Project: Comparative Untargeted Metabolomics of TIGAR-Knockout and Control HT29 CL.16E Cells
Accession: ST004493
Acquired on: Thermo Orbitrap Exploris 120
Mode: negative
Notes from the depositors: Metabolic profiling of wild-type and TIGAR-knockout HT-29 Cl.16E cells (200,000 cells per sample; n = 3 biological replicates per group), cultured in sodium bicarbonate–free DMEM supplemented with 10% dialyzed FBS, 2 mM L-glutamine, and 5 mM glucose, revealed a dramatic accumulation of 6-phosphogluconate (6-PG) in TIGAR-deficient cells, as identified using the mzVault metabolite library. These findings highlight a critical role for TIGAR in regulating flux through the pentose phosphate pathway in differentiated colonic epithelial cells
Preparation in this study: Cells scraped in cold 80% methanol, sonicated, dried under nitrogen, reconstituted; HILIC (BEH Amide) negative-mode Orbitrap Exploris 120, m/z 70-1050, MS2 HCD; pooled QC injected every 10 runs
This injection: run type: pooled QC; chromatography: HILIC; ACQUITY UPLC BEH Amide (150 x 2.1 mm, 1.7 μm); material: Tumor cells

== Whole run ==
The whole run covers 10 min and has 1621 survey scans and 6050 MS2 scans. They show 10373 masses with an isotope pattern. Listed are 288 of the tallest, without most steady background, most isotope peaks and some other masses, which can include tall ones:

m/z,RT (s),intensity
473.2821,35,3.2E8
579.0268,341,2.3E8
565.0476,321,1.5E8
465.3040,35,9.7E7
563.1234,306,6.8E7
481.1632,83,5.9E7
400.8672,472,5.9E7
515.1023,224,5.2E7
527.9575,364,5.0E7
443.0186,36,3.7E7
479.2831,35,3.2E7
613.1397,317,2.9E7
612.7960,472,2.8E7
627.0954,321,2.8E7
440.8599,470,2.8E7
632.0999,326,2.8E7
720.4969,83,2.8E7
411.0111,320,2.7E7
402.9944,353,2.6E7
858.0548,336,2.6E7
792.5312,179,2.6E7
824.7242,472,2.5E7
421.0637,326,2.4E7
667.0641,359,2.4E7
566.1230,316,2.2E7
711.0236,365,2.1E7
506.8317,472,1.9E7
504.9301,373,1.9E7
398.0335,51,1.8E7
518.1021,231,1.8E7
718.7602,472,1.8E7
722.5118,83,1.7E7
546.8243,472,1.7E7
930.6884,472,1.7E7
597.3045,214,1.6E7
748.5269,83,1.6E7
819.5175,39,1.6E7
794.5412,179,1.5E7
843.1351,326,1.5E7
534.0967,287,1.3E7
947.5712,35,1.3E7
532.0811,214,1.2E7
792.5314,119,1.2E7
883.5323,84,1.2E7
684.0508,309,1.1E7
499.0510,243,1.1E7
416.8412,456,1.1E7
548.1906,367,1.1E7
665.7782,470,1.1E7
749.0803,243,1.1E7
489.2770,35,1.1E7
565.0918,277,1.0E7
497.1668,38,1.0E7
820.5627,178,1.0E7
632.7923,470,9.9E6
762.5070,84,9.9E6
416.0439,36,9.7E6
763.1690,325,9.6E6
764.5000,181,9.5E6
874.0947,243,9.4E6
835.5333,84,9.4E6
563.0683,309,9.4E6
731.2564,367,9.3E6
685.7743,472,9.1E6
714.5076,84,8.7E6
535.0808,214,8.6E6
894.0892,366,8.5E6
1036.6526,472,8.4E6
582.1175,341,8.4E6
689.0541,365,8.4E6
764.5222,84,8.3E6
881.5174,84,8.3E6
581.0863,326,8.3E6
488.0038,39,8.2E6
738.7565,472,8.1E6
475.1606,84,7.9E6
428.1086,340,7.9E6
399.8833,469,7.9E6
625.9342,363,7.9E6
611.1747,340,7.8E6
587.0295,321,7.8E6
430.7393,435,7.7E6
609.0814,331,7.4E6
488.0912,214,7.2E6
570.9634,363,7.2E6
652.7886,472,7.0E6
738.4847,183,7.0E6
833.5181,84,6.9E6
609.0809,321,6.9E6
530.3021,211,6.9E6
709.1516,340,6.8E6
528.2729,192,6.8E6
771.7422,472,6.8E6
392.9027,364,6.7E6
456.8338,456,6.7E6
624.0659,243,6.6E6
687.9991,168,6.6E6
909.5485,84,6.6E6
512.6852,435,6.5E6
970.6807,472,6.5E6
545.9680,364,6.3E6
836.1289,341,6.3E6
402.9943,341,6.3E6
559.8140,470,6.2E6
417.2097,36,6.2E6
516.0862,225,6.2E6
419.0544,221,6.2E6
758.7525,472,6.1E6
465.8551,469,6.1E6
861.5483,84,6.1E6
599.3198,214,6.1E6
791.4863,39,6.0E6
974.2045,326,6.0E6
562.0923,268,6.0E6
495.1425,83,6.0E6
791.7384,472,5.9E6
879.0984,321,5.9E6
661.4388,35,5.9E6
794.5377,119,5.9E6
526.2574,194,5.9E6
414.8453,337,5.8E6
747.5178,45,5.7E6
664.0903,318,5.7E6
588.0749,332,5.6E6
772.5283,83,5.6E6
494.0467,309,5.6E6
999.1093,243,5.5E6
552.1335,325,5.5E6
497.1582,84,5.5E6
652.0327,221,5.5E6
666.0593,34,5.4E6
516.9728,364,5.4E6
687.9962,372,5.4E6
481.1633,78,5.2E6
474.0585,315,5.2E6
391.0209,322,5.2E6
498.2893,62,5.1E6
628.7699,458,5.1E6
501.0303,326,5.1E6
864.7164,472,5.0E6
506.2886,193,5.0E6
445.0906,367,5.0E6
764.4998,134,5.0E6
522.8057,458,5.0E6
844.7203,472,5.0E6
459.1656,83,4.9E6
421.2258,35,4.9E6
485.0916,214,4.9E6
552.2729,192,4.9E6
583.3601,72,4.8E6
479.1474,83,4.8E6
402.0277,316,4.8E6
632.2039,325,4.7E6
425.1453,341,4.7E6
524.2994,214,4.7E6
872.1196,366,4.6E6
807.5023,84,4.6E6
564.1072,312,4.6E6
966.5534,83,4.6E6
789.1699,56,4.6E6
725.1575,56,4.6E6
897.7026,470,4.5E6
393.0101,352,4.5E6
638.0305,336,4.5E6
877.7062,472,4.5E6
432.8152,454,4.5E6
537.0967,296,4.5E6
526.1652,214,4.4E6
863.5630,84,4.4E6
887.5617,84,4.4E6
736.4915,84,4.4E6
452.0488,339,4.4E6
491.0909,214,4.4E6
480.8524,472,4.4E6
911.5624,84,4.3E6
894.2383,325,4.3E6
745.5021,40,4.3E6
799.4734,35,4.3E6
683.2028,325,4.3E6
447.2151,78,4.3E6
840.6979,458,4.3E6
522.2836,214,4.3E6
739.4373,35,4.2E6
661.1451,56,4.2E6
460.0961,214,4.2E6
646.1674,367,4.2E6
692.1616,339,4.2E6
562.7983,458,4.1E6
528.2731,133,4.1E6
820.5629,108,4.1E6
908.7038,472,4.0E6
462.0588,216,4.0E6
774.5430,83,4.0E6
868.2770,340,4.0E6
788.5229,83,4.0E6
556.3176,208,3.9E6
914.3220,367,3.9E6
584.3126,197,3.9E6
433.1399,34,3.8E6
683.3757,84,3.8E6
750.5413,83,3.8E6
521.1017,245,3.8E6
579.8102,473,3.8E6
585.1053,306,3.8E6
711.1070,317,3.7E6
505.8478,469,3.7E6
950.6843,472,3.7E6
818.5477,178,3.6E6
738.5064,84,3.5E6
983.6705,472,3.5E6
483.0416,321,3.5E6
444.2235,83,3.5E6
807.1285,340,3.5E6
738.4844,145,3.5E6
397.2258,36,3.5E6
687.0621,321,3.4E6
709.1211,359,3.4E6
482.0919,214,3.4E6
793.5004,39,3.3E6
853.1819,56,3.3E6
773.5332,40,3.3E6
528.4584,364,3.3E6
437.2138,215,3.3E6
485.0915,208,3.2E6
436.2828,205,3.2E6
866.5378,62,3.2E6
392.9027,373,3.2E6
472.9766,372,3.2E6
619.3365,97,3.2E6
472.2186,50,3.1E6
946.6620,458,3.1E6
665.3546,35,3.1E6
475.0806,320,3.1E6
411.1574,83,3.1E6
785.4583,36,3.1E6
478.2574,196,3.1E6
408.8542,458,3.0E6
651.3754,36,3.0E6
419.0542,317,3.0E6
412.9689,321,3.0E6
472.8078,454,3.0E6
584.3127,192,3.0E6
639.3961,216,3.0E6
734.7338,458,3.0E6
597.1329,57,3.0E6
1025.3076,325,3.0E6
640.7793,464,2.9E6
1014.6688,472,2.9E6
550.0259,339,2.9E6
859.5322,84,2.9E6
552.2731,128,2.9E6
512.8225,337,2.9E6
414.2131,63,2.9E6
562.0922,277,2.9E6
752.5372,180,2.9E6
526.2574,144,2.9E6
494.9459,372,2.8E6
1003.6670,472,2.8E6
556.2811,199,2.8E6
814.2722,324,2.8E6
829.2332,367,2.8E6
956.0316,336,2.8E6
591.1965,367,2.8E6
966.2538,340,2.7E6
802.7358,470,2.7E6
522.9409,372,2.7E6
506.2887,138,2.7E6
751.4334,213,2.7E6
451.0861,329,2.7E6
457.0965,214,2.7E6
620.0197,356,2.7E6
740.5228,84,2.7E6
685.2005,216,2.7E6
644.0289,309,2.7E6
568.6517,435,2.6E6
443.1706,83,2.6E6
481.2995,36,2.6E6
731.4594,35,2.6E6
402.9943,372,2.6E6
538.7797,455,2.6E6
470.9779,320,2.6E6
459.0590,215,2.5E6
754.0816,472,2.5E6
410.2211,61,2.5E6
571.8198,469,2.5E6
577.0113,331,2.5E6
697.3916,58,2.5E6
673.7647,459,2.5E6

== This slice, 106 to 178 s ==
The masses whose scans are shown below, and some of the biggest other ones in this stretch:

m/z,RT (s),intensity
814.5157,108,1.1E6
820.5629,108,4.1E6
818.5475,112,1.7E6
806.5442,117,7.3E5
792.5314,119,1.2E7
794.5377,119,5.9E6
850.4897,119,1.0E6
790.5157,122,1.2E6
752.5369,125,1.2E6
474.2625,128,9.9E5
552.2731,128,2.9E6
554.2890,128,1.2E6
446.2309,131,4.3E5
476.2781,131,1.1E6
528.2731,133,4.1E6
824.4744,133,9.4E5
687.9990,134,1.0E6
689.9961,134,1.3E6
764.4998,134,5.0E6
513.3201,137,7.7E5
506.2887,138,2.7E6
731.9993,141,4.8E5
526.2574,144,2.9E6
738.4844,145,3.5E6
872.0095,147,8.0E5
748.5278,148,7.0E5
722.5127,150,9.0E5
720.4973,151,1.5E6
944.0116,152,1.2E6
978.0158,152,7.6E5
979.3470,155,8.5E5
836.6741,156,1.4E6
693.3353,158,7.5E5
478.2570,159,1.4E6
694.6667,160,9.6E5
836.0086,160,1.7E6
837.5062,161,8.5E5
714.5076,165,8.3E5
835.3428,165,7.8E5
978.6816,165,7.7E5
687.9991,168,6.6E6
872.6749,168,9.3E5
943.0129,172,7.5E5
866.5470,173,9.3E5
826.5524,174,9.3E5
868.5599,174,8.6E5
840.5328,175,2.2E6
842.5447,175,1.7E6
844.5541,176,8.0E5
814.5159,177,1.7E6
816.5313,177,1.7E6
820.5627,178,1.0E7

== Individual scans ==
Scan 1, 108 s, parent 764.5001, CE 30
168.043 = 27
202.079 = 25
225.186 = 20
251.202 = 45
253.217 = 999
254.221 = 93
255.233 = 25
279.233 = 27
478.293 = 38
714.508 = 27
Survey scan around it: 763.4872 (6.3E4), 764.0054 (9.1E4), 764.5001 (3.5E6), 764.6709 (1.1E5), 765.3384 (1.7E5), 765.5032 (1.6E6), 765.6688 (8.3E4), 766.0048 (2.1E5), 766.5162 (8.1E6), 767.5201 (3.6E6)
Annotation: Fragments: 253.217 C16H29O2-, 251.202 C16H27O2-. A weak lead: PC 32:2, C40H76NO8P, [M+Cl]-.

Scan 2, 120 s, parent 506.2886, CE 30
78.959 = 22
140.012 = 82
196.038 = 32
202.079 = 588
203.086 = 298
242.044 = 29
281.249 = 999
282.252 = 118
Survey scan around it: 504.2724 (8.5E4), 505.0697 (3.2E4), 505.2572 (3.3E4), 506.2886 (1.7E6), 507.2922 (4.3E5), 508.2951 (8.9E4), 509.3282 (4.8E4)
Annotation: C24H45NO8P-; most likely C24H46NO8P as [M-H]-. No structure assigned. Class: Glycerophospholipids.
Chance of each structure for C24H46NO8P [M-H]-:
- CCCCCCCCC=CCCCCCCCC(=O)OCC(COP(=O)(O)OCCN)OC=O (in silico) (0.09)
- CCCCCCCCC=CCCCCCCCC(=O)OC(COC=O)COP(=O)(O)OCCN (in silico) (0.08)
- none of these (0.83)

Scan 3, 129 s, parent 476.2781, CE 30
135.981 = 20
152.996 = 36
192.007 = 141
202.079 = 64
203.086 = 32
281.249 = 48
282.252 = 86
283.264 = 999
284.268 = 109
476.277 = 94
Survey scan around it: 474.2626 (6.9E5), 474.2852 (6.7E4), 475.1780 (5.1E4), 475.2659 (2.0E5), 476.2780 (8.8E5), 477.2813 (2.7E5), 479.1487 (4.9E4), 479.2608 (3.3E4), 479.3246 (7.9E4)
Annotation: Best ion formula, uncertain: C23H43NO7P-.

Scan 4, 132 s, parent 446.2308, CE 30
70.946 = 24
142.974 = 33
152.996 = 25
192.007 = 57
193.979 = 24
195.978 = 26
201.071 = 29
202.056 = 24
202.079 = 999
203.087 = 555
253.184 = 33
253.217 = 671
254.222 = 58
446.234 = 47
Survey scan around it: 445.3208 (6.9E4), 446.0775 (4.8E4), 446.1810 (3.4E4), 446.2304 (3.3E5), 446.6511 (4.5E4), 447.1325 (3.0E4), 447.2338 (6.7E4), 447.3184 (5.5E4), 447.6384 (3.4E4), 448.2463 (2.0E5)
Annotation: Fragment formulas: 253.217 C16H29O2-, 192.007 C5H7NO5P-. Level 4: C21H38NO7P | [M-H]-.

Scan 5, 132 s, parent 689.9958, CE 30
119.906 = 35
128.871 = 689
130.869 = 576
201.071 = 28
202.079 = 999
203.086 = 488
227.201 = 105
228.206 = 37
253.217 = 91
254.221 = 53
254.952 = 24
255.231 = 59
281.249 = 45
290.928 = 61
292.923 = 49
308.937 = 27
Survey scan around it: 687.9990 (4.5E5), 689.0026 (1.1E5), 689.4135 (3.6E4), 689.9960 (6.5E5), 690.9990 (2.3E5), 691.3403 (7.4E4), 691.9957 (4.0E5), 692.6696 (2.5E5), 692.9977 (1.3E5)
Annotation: Likely inorganic or metal-containing ion.

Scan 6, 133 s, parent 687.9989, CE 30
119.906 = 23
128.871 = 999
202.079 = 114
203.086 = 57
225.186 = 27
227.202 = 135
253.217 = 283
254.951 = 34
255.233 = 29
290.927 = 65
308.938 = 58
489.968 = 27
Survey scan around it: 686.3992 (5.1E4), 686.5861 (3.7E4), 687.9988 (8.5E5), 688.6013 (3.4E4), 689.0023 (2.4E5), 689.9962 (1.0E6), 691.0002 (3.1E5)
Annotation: Likely inorganic or metal-containing ion.

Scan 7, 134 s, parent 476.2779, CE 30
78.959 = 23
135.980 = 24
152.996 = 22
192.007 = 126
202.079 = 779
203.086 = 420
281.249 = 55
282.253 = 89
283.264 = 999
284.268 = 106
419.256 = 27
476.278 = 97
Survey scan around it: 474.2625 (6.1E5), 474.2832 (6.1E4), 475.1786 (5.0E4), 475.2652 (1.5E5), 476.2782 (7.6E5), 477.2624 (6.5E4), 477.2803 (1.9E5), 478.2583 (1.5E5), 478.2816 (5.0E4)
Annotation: Fragments: 283.264 C18H35O2-, 281.249 C18H33O2-, 192.007 C5H7NO5P-. Best ion formula, uncertain: C23H43NO7P-.

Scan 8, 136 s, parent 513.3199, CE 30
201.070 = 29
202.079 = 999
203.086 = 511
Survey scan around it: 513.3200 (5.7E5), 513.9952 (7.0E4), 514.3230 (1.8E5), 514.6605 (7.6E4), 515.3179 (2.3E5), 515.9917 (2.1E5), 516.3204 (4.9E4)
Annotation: Tentative formulas, best first: C24H50O9P- 0.65.

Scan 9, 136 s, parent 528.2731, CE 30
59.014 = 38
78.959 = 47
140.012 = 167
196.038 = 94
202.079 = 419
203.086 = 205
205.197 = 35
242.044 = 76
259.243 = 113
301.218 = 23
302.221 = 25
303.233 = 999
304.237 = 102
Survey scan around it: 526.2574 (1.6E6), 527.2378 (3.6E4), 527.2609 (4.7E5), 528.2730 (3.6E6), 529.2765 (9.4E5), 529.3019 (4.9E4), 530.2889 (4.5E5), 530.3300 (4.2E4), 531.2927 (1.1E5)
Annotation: Assigned product ions: 303.233 C20H31O2-, 259.243 C19H31-, 140.012 C2H7NO4P-. C26H43NO8P-; most likely C26H44NO8P as [M-H]-. No structure assigned. Class: Glycerophospholipids.
Chance of each structure for C26H44NO8P [M-H]-:
- CCCCCC=CCC=CCC=CCC=CCCCC(=O)OC(COC=O)COP(=O)(O)OCCN (in silico) (0.12)
- CCCCCC=CCC=CCC=CCC=CCCCC(=O)OCC(COP(=O)(O)OCCN)OC=O (in silico) (0.06)
- none of these (0.82)

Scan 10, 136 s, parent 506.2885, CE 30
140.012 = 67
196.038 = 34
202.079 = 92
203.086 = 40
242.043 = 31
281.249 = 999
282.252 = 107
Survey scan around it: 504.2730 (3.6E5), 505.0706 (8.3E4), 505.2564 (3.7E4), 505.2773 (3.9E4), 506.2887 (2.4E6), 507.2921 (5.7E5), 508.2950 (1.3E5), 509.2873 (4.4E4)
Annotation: Assigned ions: 281.249 C18H33O2-, 140.012 C2H7NO4P-. C24H45NO8P-; most likely C24H46NO8P as [M-H]-. No structure assigned. Class: Glycerophospholipids.
Chance of each structure for C24H46NO8P [M-H]-:
- CCCCCCCCC=CCCCCCCCC(=O)OCC(COP(=O)(O)OCCN)OC=O (in silico) (0.15)
- CCCCCCCCC=CCCCCCCCC(=O)OC(COC=O)COP(=O)(O)OCCN (in silico) (0.08)
- none of these (0.77)

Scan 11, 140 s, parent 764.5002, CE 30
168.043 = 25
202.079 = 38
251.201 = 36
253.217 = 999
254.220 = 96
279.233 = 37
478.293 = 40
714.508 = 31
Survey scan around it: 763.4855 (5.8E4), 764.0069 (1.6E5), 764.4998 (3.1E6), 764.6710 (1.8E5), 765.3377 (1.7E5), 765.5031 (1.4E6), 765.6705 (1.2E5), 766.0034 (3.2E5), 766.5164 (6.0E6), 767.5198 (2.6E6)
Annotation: A weak lead: PC 32:2, C40H76NO8P, [M+Cl]-.

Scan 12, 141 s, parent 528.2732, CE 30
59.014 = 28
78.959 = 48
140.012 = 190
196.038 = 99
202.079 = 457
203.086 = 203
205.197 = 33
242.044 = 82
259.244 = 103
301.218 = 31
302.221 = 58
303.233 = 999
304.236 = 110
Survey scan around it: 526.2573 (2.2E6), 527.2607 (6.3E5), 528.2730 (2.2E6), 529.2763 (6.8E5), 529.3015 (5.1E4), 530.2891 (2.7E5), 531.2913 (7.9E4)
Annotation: Fragments: 303.233 C20H31O2-, 259.244 C19H31-, 140.012 C2H7NO4P-. C26H43NO8P-; most likely C26H44NO8P as [M-H]-. No structure assigned. Class: Glycerophospholipids.
Chance of each structure for C26H44NO8P [M-H]-:
- CCCCCC=CCC=CCC=CCC=CCCCC(=O)OC(COC=O)COP(=O)(O)OCCN (in silico) (0.12)
- CCCCCC=CCC=CCC=CCC=CCCCC(=O)OCC(COP(=O)(O)OCCN)OC=O (in silico) (0.06)
- none of these (0.82)

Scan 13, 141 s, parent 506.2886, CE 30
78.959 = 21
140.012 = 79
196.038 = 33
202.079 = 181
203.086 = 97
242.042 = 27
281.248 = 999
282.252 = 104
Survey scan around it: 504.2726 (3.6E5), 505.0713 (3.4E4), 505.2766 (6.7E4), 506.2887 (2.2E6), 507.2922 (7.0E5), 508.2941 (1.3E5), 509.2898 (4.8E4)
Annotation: Fragment formulas: 281.248 C18H33O2-, 140.012 C2H7NO4P-. C24H45NO8P-; most likely C24H46NO8P as [M-H]-. No structure assigned. Class: Glycerophospholipids.
Chance of each structure for C24H46NO8P [M-H]-:
- CCCCCCCCC=CCCCCCCCC(=O)OCC(COP(=O)(O)OCCN)OC=O (in silico) (0.09)
- CCCCCCCCC=CCCCCCCCC(=O)OC(COC=O)COP(=O)(O)OCCN (in silico) (0.08)
- none of these (0.83)

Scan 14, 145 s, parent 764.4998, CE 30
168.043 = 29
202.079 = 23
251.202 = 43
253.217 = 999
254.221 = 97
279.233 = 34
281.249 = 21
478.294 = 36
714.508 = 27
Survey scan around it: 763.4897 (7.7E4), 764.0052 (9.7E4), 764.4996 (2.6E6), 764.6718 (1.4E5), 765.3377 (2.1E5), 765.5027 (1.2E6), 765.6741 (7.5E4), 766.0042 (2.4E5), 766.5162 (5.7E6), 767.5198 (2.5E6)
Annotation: Peaks explained: 253.217 C16H29O2-, 251.202 C16H27O2-. A weak lead: PC 32:2, C40H76NO8P, [M+Cl]-.

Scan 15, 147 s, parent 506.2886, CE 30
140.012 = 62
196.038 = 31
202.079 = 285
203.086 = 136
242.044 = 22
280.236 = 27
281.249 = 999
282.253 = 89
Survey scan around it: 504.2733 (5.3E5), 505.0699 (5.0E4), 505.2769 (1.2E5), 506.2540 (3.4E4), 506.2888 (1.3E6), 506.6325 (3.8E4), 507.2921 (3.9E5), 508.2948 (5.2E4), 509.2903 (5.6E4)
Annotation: Fragment formulas: 281.249 C18H33O2-, 140.012 C2H7NO4P-. C24H45NO8P-; most likely C24H46NO8P as [M-H]-. No structure assigned. Class: Glycerophospholipids.
Chance of each structure for C24H46NO8P [M-H]-:
- CCCCCCCCC=CCCCCCCCC(=O)OCC(COP(=O)(O)OCCN)OC=O (in silico) (0.15)
- CCCCCCCCC=CCCCCCCCC(=O)OC(COC=O)COP(=O)(O)OCCN (in silico) (0.08)
- none of these (0.77)

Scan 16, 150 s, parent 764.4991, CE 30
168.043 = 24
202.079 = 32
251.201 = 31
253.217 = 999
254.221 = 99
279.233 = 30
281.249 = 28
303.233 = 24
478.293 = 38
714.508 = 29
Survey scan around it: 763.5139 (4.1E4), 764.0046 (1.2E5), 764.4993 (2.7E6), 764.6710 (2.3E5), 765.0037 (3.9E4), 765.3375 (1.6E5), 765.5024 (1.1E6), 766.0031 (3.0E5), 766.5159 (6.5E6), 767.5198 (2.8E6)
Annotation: A weak lead: PC 32:2, C40H76NO8P, [M+Cl]-.

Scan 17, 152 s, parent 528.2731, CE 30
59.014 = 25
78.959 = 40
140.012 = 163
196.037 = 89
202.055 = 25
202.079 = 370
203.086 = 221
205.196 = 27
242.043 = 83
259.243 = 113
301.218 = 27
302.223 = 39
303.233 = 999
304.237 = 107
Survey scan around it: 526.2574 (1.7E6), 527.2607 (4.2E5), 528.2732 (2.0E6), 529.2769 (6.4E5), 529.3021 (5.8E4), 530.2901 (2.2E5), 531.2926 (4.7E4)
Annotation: Fragments: 303.233 C20H31O2-, 259.243 C19H31-, 196.037 C5H11NO5P-, 140.012 C2H7NO4P-. C26H43NO8P-; most likely C26H44NO8P as [M-H]-. No structure assigned. Class: Glycerophospholipids.
Chance of each structure for C26H44NO8P [M-H]-:
- CCCCCC=CCC=CCC=CCC=CCCCC(=O)OC(COC=O)COP(=O)(O)OCCN (in silico) (0.12)
- CCCCCC=CCC=CCC=CCC=CCCCC(=O)OCC(COP(=O)(O)OCCN)OC=O (in silico) (0.06)
- none of these (0.82)

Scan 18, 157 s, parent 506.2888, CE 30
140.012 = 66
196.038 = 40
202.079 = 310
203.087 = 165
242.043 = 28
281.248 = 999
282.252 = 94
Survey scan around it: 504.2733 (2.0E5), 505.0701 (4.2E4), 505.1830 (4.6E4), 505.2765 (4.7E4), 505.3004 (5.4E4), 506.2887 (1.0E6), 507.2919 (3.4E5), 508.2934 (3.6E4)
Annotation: Peaks explained: 281.248 C18H33O2-, 140.012 C2H7NO4P-. C24H45NO8P-; most likely C24H46NO8P as [M-H]-. No structure assigned. Class: Glycerophospholipids.
Chance of each structure for C24H46NO8P [M-H]-:
- CCCCCCCCC=CCCCCCCCC(=O)OCC(COP(=O)(O)OCCN)OC=O (in silico) (0.15)
- CCCCCCCCC=CCCCCCCCC(=O)OC(COC=O)COP(=O)(O)OCCN (in silico) (0.08)
- none of these (0.77)

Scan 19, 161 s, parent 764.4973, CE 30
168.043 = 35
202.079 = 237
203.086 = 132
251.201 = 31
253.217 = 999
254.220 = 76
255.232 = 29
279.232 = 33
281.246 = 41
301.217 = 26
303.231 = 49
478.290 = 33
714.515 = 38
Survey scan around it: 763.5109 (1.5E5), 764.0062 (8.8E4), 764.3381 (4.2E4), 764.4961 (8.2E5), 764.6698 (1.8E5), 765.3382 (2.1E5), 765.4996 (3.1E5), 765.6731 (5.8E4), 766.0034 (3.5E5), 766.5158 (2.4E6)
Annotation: A weak lead: PC 32:2, C40H76NO8P, [M+Cl]-.

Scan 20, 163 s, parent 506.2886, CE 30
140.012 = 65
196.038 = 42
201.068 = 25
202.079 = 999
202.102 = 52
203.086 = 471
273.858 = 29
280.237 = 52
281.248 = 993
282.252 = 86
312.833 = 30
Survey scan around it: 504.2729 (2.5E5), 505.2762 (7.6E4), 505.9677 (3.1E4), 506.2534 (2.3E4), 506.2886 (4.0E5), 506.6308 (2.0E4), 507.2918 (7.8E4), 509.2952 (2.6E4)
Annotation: Fragments: 281.248 C18H33O2-, 196.038 C5H11NO5P-, 140.012 C2H7NO4P-. C24H45NO8P-; most likely C24H46NO8P as [M-H]-. No structure assigned. Class: Glycerophospholipids.
Chance of each structure for C24H46NO8P [M-H]-:
- CCCCCCCCC=CCCCCCCCC(=O)OCC(COP(=O)(O)OCCN)OC=O (in silico) (0.09)
- CCCCCCCCC=CCCCCCCCC(=O)OC(COC=O)COP(=O)(O)OCCN (in silico) (0.08)
- none of these (0.83)

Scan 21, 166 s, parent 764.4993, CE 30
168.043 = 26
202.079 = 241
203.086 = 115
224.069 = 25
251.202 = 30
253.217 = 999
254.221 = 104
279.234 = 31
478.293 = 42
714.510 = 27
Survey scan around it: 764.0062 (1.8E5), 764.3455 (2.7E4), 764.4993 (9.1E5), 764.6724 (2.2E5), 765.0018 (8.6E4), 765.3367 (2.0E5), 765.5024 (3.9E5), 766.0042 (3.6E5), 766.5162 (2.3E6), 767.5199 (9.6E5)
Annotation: A weak lead: PC 32:2, C40H76NO8P, [M+Cl]-.

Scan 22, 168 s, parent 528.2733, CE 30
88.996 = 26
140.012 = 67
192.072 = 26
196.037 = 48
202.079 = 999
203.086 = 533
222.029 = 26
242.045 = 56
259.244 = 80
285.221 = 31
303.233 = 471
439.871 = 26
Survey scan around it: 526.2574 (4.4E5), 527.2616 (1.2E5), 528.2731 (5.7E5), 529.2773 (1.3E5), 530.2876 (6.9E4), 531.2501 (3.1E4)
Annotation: Fragments: 303.233 C20H31O2-, 259.244 C19H31-, 140.012 C2H7NO4P-. Best ion formula, uncertain: C26H43NO8P-.
Chance of each structure for C26H44NO8P [M-H]-:
- CCCCCC=CCC=CCC=CCC=CCCCC(=O)OC(COC=O)COP(=O)(O)OCCN (in silico) (0.13)
- CCCCCC=CCC=CCC=CCC=CCCCC(=O)OCC(COP(=O)(O)OCCN)OC=O (in silico) (0.03)
- none of these (0.84)

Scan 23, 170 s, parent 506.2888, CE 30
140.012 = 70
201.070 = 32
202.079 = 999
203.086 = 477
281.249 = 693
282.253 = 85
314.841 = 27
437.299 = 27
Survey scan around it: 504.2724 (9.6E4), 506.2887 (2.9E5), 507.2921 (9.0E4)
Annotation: Fragment formulas: 281.249 C18H33O2-, 140.012 C2H7NO4P-. C24H45NO8P-; most likely C24H46NO8P as [M-H]-. No structure assigned. Class: Glycerophospholipids.
Chance of each structure for C24H46NO8P [M-H]-:
- CCCCCCCCC=CCCCCCCCC(=O)OCC(COP(=O)(O)OCCN)OC=O (in silico) (0.09)
- CCCCCCCCC=CCCCCCCCC(=O)OC(COC=O)COP(=O)(O)OCCN (in silico) (0.08)
- none of these (0.83)

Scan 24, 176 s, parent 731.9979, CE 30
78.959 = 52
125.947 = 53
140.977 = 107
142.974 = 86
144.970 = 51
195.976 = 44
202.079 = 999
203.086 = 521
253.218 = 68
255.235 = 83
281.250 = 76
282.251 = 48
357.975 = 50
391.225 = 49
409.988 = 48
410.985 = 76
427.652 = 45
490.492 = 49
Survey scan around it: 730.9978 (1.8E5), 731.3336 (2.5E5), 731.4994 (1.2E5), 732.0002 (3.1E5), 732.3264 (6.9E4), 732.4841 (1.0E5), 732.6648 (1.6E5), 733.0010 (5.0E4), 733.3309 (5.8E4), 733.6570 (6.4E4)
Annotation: Tentative formulas, best first: C17H24N3O23P2S- 0.23. The spectrum may be mixed.

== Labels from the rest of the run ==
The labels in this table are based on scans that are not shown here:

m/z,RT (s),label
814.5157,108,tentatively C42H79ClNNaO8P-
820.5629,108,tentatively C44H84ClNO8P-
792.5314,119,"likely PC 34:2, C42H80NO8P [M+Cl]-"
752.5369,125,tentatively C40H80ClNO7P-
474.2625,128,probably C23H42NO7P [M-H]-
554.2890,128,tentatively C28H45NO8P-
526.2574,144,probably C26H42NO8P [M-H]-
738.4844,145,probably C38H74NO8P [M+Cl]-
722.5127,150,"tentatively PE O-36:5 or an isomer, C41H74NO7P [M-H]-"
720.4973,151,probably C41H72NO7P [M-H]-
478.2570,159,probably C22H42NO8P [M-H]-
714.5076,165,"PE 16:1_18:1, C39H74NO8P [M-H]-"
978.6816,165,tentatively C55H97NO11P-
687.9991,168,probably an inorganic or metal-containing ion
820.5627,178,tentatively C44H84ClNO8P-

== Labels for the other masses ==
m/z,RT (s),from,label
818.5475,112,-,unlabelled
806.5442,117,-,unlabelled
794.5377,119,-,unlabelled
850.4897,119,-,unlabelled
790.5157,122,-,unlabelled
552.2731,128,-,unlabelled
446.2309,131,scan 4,probably C21H38NO7P [M-H]-
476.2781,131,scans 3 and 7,tentatively C23H43NO7P-
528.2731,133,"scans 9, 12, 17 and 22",probably C26H44NO8P [M-H]-
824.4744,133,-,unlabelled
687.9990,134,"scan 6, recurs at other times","probably an inorganic or metal-containing ion (perhaps background, or a peak's tail)"
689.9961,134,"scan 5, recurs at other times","probably an inorganic or metal-containing ion (perhaps background, or a peak's tail)"
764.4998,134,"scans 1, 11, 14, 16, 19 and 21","tentatively PC 32:2, C40H76NO8P [M+Cl]-"
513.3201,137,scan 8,unlabelled
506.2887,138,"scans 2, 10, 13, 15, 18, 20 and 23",probably C24H46NO8P [M-H]-
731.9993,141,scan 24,unlabelled
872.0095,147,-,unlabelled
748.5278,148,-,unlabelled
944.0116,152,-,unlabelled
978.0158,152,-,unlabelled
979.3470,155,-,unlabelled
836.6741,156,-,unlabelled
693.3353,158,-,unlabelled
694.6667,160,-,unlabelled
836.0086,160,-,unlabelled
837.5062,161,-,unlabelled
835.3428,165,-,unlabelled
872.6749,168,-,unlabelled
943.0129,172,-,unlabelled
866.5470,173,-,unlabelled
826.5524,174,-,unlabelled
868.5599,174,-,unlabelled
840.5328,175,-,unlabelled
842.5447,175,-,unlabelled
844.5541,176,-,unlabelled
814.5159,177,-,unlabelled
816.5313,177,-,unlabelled